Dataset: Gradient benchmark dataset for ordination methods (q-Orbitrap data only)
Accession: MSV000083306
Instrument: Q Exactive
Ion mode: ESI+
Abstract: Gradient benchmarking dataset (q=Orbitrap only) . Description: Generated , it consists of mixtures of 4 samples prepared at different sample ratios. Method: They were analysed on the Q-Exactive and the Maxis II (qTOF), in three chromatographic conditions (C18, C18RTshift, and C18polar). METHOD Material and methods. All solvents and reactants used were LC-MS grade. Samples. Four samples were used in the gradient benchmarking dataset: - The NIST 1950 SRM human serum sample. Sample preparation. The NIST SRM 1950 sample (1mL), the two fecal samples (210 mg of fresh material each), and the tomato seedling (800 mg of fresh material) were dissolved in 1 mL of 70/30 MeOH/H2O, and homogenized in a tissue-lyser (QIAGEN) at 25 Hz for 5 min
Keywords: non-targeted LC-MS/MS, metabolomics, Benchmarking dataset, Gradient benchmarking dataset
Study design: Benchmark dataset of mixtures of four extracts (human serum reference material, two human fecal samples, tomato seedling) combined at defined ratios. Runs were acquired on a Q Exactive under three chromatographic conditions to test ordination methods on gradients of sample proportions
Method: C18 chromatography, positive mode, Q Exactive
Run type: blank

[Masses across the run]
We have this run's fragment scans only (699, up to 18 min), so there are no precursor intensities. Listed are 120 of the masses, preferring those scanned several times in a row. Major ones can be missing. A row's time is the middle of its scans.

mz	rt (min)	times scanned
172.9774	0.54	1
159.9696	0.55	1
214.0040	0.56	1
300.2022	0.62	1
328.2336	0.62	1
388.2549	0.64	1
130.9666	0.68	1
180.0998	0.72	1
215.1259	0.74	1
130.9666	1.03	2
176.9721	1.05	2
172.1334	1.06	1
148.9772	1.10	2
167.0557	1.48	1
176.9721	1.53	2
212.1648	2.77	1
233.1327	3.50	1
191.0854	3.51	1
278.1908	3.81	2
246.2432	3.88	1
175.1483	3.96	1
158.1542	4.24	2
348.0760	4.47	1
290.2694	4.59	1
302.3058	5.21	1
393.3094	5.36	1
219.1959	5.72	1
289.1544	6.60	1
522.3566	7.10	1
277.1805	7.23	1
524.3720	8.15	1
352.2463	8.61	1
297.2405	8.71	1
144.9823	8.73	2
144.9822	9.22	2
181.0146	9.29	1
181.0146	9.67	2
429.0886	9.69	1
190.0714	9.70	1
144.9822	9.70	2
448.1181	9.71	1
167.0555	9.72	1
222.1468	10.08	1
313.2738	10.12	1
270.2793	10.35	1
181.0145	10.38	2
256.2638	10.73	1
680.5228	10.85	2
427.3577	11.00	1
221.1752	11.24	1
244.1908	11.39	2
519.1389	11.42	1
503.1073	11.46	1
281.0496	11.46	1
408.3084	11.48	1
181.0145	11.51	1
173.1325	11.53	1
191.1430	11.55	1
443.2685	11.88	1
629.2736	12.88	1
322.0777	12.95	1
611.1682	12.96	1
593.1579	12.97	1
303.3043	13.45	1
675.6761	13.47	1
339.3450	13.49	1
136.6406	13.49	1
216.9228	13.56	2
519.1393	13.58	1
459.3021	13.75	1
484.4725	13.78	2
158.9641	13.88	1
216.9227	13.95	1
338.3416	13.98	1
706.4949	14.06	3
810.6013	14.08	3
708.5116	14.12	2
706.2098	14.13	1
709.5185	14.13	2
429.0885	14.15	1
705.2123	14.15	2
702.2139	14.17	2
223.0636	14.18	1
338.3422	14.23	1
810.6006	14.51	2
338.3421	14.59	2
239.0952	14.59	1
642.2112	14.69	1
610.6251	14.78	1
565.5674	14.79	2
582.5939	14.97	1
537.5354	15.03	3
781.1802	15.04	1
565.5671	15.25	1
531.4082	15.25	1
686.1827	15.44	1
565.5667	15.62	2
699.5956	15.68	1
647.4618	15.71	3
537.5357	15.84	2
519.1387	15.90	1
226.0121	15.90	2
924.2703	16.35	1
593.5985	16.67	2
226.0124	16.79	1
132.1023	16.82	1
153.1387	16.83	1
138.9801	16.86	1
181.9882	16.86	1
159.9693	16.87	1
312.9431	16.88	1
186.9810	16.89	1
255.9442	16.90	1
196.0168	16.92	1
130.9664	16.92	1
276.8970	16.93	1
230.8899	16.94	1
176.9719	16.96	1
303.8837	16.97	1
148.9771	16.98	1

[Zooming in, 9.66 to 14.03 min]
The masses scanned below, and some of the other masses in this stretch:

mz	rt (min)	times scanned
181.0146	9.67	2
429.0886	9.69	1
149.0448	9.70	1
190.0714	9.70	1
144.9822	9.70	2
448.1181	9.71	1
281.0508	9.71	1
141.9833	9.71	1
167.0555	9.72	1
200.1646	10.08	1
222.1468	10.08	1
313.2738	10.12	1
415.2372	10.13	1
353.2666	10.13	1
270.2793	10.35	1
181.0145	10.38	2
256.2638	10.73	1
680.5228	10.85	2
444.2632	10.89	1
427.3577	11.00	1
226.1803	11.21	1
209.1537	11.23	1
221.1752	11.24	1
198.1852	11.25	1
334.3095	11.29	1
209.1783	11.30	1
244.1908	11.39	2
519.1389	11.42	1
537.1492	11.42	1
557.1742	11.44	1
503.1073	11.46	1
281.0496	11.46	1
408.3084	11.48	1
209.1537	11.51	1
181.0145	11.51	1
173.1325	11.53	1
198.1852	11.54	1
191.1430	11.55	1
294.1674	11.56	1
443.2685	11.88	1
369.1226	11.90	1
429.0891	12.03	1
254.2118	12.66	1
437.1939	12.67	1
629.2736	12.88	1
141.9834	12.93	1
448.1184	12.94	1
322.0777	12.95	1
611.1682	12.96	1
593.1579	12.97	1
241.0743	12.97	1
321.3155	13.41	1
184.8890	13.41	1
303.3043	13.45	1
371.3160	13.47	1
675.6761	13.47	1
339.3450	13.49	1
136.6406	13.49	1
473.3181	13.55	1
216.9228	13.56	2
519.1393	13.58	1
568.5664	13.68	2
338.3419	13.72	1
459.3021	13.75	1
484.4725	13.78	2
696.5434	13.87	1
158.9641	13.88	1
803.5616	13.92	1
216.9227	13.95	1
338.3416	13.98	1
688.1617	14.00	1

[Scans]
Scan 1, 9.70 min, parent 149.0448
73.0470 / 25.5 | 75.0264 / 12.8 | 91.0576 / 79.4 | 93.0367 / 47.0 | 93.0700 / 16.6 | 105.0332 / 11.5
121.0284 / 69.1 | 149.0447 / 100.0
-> Fragments with one fitting formula: 105.0332 C7H5O+. No confident formula. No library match.

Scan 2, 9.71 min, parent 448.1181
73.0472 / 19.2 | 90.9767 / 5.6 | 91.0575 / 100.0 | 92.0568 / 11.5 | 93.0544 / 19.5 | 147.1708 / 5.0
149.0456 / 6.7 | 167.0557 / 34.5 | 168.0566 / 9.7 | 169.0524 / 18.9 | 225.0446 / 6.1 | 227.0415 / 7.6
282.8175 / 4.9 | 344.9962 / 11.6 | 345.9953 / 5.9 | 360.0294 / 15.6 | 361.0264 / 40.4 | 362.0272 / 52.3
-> Likely metal adduct ion. Confidence 0.54.

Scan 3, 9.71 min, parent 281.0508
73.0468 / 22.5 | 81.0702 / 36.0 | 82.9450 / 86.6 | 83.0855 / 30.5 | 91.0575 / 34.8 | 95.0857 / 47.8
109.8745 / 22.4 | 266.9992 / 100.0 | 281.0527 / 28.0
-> Likely siloxane background ion. Confidence 0.95.

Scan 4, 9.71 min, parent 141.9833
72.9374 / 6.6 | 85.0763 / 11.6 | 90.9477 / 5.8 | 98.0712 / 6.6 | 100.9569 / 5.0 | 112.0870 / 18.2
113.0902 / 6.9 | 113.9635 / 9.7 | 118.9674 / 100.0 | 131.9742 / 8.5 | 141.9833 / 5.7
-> Likely inorganic or metal-containing ion. Confidence 0.80.

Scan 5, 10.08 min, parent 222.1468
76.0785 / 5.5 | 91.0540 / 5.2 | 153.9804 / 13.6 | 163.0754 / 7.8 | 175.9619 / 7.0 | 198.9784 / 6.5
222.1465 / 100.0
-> Ion formula C11H21NNaO2+; adduct and structure open. This ion alone may not settle the call.

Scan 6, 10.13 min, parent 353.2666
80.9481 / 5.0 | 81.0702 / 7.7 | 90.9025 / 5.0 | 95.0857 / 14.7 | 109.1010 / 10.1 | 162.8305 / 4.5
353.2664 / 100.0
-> C19H38NaO4+; most likely C19H38O4 as [M+Na]+. No structure assigned. Confidence 0.79.
Peak assignments: 81.0702 C6H9+; 95.0857 C7H11+; 109.1010 C8H13+; 353.2664 C19H38NaO4+ precursor

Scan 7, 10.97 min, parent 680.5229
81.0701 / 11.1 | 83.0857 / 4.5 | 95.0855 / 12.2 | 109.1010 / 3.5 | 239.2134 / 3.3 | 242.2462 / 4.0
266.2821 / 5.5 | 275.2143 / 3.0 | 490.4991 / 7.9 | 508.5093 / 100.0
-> C36H75NO8P+; most likely C36H74NO8P as [M+H]+. No structure assigned. Confidence 0.72.
Candidates for C36H74NO8P [M+H]+, with the chance of each: CCCCCCCCCCCCCCCC(O)C(COP(=O)(O)OCC(O)CO)NC(=O)CCCCCCCCCCCCCC (in silico) (0.05); CCCCCCCCCCCCCCCCC(O)C(COP(=O)(O)OCC(O)CO)NC(=O)CCCCCCCCCCCCC (in silico) (0.03); CCCCCCCCCCCCCCCC(=O)NC(COP(=O)(O)OCC(O)CO)C(O)CCCCCCCCCCCCCC (in silico) (0.03); not listed (0.89)
Peak assignments: 81.0701 C6H9+; 83.0857 C6H11+; 95.0855 C7H11+; 490.4991 C33H64NO+; 508.5093 C33H66NO2+

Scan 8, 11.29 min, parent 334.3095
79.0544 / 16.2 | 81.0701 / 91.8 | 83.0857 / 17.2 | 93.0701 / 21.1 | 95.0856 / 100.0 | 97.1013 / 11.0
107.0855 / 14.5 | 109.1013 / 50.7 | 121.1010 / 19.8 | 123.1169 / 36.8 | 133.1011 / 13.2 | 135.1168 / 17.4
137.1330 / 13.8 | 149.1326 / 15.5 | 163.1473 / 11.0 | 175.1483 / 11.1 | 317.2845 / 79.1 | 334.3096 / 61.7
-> Tentative composition C22H40NO+. Confidence 0.80.
Peak assignments: 79.0544 C6H7+; 81.0701 C6H9+; 83.0857 C6H11+; 93.0701 C7H9+; 95.0856 C7H11+; 97.1013 C7H13+; 107.0855 C8H11+; 109.1013 C8H13+; 121.1010 C9H13+; 123.1169 C9H15+; 133.1011 C10H13+; 135.1168 C10H15+; 137.1330 C10H17+; 149.1326 C11H17+; 163.1473 C12H19+; 175.1483 C13H19+; 317.2845 C22H37O+ loss of NH3; 334.3096 C22H40NO+ precursor

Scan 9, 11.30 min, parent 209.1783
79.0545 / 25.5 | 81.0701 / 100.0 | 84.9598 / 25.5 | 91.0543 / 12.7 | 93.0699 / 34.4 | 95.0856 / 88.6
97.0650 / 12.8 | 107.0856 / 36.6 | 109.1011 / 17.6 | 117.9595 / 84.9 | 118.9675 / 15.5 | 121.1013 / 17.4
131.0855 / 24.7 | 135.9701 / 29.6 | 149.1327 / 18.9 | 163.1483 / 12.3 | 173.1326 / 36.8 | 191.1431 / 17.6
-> Fragments with one fitting formula: 163.1483 C12H19+, 149.1327 C11H17+. No confident formula. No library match.

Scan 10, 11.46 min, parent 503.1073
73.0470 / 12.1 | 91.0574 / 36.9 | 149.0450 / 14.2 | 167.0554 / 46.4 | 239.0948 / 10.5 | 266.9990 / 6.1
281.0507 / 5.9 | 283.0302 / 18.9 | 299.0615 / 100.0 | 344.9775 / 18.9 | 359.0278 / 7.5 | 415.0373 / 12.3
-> Likely siloxane background ion. Confidence 0.95.

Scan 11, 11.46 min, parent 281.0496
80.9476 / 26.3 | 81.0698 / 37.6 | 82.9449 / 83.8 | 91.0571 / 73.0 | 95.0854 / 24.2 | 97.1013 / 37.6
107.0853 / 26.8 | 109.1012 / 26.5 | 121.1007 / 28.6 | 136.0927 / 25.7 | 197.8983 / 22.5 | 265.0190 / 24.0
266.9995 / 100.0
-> Fragments with one fitting formula: 107.0853 C8H11+, 95.0854 C7H11+, 81.0698 C6H9+. No confident formula. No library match.

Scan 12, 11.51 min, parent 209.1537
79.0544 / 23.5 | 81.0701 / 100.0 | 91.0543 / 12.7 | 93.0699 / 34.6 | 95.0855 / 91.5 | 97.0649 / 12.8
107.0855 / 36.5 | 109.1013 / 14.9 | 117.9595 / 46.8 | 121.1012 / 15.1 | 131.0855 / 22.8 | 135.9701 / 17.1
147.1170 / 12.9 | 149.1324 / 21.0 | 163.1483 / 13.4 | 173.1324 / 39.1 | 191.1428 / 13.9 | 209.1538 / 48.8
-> Ion formula C13H21O2+; adduct and structure open. Confidence 0.99.
Peak assignments: 79.0544 C6H7+; 81.0701 C6H9+; 91.0543 C7H7+; 93.0699 C7H9+; 95.0855 C7H11+; 97.0649 C6H9O+; 107.0855 C8H11+; 109.1013 C8H13+; 121.1012 C9H13+ loss of C4H8O2; 131.0855 C10H11+; 147.1170 C11H15+ loss of C2H6O2; 149.1324 C11H17+ loss of C2H4O2; 163.1483 C12H19+ loss of CH2O2; 173.1324 C13H17+ loss of 2 H2O; 191.1428 C13H19O+ loss of H2O; 209.1538 C13H21O2+ precursor

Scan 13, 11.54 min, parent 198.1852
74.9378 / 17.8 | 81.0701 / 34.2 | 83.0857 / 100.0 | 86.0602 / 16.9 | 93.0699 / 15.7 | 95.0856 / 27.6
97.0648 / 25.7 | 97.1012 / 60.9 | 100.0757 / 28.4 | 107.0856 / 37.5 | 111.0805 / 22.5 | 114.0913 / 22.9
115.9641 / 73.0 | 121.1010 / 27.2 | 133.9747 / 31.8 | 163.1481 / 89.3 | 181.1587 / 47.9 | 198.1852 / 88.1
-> Ion formula C12H24NO+; adduct and structure open. Confidence 1.00.
Peak assignments: 81.0701 C6H9+; 83.0857 C6H11+; 86.0602 C4H8NO+; 93.0699 C7H9+; 95.0856 C7H11+; 97.0648 C6H9O+; 97.1012 C7H13+; 100.0757 C5H10NO+ loss of C7H14; 107.0856 C8H11+; 111.0805 C7H11O+ loss of C5H13N; 114.0913 C6H12NO+ loss of C6H12; 121.1010 C9H13+; 163.1481 C12H19+ loss of H2O + NH3; 181.1587 C12H21O+ loss of NH3; 198.1852 C12H24NO+ precursor

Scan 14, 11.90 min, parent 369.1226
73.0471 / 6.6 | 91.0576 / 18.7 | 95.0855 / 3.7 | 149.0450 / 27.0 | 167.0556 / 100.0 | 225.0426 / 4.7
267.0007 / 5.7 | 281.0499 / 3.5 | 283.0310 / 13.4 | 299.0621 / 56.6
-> Likely siloxane background ion. Confidence 0.95.

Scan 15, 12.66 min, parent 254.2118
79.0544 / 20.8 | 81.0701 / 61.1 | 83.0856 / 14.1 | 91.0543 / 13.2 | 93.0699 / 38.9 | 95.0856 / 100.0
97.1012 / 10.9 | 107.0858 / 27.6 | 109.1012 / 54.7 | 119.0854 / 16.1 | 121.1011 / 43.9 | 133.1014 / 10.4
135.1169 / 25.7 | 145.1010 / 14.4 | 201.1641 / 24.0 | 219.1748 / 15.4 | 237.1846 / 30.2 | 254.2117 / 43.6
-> Ion formula C15H28NO2+; adduct and structure open. Confidence 0.97.
Peak assignments: 79.0544 C6H7+; 81.0701 C6H9+; 83.0856 C6H11+; 91.0543 C7H7+; 93.0699 C7H9+; 95.0856 C7H11+; 97.1012 C7H13+; 107.0858 C8H11+; 109.1012 C8H13+; 119.0854 C9H11+; 121.1011 C9H13+; 133.1014 C10H13+; 135.1169 C10H15+; 201.1641 C15H21+ loss of 2 H2O + NH3; 219.1748 C15H23O+ loss of H2O + NH3; 237.1846 C15H25O2+ loss of NH3; 254.2117 C15H28NO2+ precursor

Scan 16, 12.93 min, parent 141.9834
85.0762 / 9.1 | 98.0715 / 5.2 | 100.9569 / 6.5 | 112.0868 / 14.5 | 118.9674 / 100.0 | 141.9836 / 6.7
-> No confident formula. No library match.

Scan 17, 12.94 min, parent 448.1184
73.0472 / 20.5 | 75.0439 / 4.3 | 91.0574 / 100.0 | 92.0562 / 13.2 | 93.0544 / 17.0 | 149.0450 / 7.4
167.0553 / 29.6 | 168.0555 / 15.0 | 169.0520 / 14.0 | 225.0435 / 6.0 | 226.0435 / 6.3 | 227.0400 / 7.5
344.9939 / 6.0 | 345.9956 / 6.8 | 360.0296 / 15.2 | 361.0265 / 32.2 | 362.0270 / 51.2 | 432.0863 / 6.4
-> Likely metal adduct ion. Confidence 0.54.

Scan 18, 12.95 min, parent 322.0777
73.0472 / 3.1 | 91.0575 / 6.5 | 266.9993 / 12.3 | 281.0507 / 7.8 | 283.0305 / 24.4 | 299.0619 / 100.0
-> Likely siloxane background ion. Confidence 0.95.

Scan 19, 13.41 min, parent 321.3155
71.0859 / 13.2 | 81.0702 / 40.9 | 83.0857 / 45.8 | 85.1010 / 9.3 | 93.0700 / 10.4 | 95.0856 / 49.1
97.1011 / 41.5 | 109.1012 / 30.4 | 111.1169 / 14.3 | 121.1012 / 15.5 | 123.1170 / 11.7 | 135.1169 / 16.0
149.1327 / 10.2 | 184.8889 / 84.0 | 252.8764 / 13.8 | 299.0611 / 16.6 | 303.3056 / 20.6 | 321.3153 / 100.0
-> Ion formula C22H41O+; adduct and structure open. May be an in-source fragment. Confidence 1.00.
Peak assignments: 71.0859 C5H11+; 81.0702 C6H9+; 83.0857 C6H11+; 85.1010 C6H13+; 93.0700 C7H9+; 95.0856 C7H11+; 97.1011 C7H13+; 109.1012 C8H13+; 111.1169 C8H15+; 121.1012 C9H13+; 123.1170 C9H15+; 135.1169 C10H15+; 149.1327 C11H17+; 303.3056 C22H39+ loss of H2O; 321.3153 C22H41O+ precursor

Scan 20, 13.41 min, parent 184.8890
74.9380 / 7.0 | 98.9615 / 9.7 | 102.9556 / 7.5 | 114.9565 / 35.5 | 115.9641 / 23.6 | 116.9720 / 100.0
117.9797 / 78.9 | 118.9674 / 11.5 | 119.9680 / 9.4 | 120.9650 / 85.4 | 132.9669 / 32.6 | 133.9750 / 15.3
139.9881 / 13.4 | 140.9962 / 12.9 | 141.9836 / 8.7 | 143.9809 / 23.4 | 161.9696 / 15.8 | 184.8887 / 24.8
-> Likely inorganic or metal-containing ion. Confidence 0.80.

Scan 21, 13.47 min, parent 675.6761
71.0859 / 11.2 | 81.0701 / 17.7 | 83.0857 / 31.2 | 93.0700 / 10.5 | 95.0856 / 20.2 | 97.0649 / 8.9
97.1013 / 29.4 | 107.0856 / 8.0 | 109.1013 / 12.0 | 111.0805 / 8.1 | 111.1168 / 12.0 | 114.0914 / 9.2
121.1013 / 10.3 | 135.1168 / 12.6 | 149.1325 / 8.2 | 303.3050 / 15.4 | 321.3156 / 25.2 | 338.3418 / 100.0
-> Ion formula C44H87N2O2+; adduct and structure open. Confidence 0.99. Class: Fatty Acyls.
Peak assignments: 71.0859 C5H11+; 81.0701 C6H9+; 83.0857 C6H11+; 93.0700 C7H9+; 95.0856 C7H11+; 97.0649 C6H9O+; 97.1013 C7H13+; 107.0856 C8H11+; 109.1013 C8H13+; 111.0805 C7H11O+; 111.1168 C8H15+; 114.0914 C6H12NO+; 121.1013 C9H13+; 135.1168 C10H15+; 149.1325 C11H17+; 303.3050 C22H39+; 321.3156 C22H41O+; 338.3418 C22H44NO+

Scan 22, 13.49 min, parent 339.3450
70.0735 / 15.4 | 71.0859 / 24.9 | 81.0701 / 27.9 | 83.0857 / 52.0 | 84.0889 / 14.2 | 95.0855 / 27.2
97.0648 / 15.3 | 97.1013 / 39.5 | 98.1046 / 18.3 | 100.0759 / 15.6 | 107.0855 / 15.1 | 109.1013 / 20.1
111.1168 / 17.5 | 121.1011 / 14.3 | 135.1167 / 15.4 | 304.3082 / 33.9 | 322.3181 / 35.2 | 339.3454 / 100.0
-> Tentatively the lipid FA 22:1 amide (C22H43NO, [M+H]+). What was isolated is the M+1 isotope of that ion. Confidence 0.91.

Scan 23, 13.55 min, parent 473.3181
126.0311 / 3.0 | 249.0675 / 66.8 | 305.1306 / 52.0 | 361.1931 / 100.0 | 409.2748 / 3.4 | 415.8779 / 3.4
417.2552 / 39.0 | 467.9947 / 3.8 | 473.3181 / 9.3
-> C29H46O3P+; most likely C29H45O3P as [M+H]+. No structure assigned. Confidence 0.91. Class: Benzene and substituted derivatives.
Candidates for C29H45O3P [M+H]+, with the chance of each: CC(C)(C)c1ccc(OP(C)(=O)Oc2ccc(C(C)(C)C)cc2C(C)(C)C)c(C(C)(C)C)c1 (0.25); bis(2,4-ditert-butylphenyl) methyl phosphite, COP(Oc1ccc(C(C)(C)C)cc1C(C)(C)C)Oc1ccc(C(C)(C)C)cc1C(C)(C)C (0.14); Cc1cc(C(C)(C)C)c(OP(O)Oc2ccc(C(C)(C)C)cc2C(C)(C)C)c(C(C)(C)C)c1 (0.11); not listed (0.50)
Peak assignments: 249.0675 C13H14O3P+; 305.1306 C17H22O3P+; 361.1931 C21H30O3P+; 417.2552 C25H38O3P+ loss of C4H8; 473.3181 C29H46O3P+ precursor

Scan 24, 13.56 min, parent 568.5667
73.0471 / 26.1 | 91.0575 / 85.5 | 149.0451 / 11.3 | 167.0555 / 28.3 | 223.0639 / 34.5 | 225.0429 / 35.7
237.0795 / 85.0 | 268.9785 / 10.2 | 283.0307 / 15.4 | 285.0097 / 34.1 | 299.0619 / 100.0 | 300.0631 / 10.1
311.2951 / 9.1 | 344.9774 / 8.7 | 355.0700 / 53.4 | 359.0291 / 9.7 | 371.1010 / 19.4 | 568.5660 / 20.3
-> Ion formula C36H74NO3+; adduct and structure open. A better scan would help confirm this. Much of the strong signal is not assigned to this ion.

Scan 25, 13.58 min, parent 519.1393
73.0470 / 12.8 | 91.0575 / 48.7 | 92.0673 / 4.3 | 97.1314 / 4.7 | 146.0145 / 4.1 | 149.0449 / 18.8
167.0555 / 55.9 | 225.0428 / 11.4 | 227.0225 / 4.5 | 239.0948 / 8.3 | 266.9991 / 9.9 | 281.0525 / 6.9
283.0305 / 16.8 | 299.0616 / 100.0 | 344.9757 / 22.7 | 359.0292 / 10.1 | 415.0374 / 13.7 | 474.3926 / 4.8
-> Likely siloxane background ion. Confidence 0.95.

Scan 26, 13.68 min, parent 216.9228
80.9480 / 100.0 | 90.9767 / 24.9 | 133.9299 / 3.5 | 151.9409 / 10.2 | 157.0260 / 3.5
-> Probably not a sample metabolite as such: salt cluster ion, C2H2O4ClNa4+. Confidence 0.97.

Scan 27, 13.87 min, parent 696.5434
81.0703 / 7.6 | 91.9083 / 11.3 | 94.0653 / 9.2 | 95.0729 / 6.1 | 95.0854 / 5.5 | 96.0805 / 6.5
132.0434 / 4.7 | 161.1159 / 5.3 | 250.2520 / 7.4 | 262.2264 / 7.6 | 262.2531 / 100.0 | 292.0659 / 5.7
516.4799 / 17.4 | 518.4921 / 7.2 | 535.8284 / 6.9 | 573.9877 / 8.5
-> Ion formula C40H74NO8+; adduct and structure open. Confidence 1.00. Class: Sphingolipids.
Peak assignments: 81.0703 C6H9+; 94.0653 C6H8N+; 95.0854 C7H11+; 96.0805 C6H10N+; 262.2531 C18H32N+; 518.4921 C34H64NO2+

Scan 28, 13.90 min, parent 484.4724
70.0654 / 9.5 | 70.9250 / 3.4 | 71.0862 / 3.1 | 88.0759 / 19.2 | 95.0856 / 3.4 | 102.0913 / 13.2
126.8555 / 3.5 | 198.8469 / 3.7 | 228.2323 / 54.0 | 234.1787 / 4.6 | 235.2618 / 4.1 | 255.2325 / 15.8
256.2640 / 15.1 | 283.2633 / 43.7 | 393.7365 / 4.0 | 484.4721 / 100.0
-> Tentative composition C30H62NO3+. Confidence 0.75.
Peak assignments: 70.0654 C4H8N+; 71.0862 C5H11+; 88.0759 C4H10NO+; 95.0856 C7H11+; 102.0913 C5H12NO+; 228.2323 C14H30NO+; 255.2325 C16H31O2+; 256.2640 C16H34NO+; 283.2633 C18H35O2+; 484.4721 C30H62NO3+ precursor

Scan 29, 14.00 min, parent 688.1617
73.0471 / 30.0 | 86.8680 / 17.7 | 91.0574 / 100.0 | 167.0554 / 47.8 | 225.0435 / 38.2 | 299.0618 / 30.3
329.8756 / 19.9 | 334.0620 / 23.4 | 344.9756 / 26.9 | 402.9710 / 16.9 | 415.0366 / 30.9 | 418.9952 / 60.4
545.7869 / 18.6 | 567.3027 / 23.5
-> Likely siloxane background ion. Confidence 0.95.

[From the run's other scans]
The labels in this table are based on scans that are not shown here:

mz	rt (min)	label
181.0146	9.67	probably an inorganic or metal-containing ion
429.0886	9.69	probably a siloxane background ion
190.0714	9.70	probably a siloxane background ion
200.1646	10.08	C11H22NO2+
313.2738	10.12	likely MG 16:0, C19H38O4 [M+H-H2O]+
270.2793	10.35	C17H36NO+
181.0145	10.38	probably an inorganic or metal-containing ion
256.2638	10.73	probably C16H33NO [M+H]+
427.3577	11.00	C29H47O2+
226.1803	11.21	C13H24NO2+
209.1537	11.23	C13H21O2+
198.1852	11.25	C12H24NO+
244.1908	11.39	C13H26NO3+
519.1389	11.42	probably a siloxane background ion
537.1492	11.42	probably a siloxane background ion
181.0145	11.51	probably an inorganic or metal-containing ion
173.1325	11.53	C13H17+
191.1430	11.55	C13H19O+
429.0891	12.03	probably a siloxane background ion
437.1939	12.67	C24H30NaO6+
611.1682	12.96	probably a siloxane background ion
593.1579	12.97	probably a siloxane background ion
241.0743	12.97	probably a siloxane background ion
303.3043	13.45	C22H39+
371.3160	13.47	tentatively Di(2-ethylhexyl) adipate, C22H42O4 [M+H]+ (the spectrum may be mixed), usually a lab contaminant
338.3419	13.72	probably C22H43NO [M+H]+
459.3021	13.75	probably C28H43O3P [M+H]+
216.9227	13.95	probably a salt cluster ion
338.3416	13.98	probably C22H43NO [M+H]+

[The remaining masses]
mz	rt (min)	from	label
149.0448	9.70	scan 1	unknown
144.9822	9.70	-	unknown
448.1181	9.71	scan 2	probably a metal adduct ion
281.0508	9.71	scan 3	probably a siloxane background ion
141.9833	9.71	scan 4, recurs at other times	probably an inorganic or metal-containing ion (perhaps background, or a peak's tail)
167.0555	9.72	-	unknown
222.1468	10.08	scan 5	probably C11H21NNaO2+
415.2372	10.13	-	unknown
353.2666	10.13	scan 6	probably C19H38O4 [M+Na]+
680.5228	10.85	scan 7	probably C36H74NO8P [M+H]+
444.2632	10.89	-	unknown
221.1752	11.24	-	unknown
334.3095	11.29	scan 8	tentatively C22H40NO+
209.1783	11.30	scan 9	unknown
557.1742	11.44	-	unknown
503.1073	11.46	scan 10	probably a siloxane background ion
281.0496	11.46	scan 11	unknown
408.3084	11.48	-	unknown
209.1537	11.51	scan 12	C13H21O2+
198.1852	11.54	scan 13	C12H24NO+
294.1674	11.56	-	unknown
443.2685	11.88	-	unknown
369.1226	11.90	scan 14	probably a siloxane background ion
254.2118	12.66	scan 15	C15H28NO2+
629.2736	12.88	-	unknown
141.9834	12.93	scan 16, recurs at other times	unknown (perhaps background, or a peak's tail)
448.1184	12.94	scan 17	probably a metal adduct ion
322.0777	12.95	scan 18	probably a siloxane background ion
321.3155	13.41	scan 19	C22H41O+
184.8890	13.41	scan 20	probably an inorganic or metal-containing ion
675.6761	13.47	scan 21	C44H87N2O2+
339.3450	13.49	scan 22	perhaps an isotope peak of C22H44NO+
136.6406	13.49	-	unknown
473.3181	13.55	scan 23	probably C29H45O3P [M+H]+
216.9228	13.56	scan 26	probably a salt cluster ion
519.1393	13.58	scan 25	probably a siloxane background ion
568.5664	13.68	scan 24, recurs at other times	probably C36H74NO3+ (the spectrum may be mixed) (perhaps background, or a peak's tail)
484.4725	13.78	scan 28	tentatively C30H62NO3+
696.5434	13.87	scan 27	C40H74NO8+
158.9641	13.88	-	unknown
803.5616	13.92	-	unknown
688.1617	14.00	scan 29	probably a siloxane background ion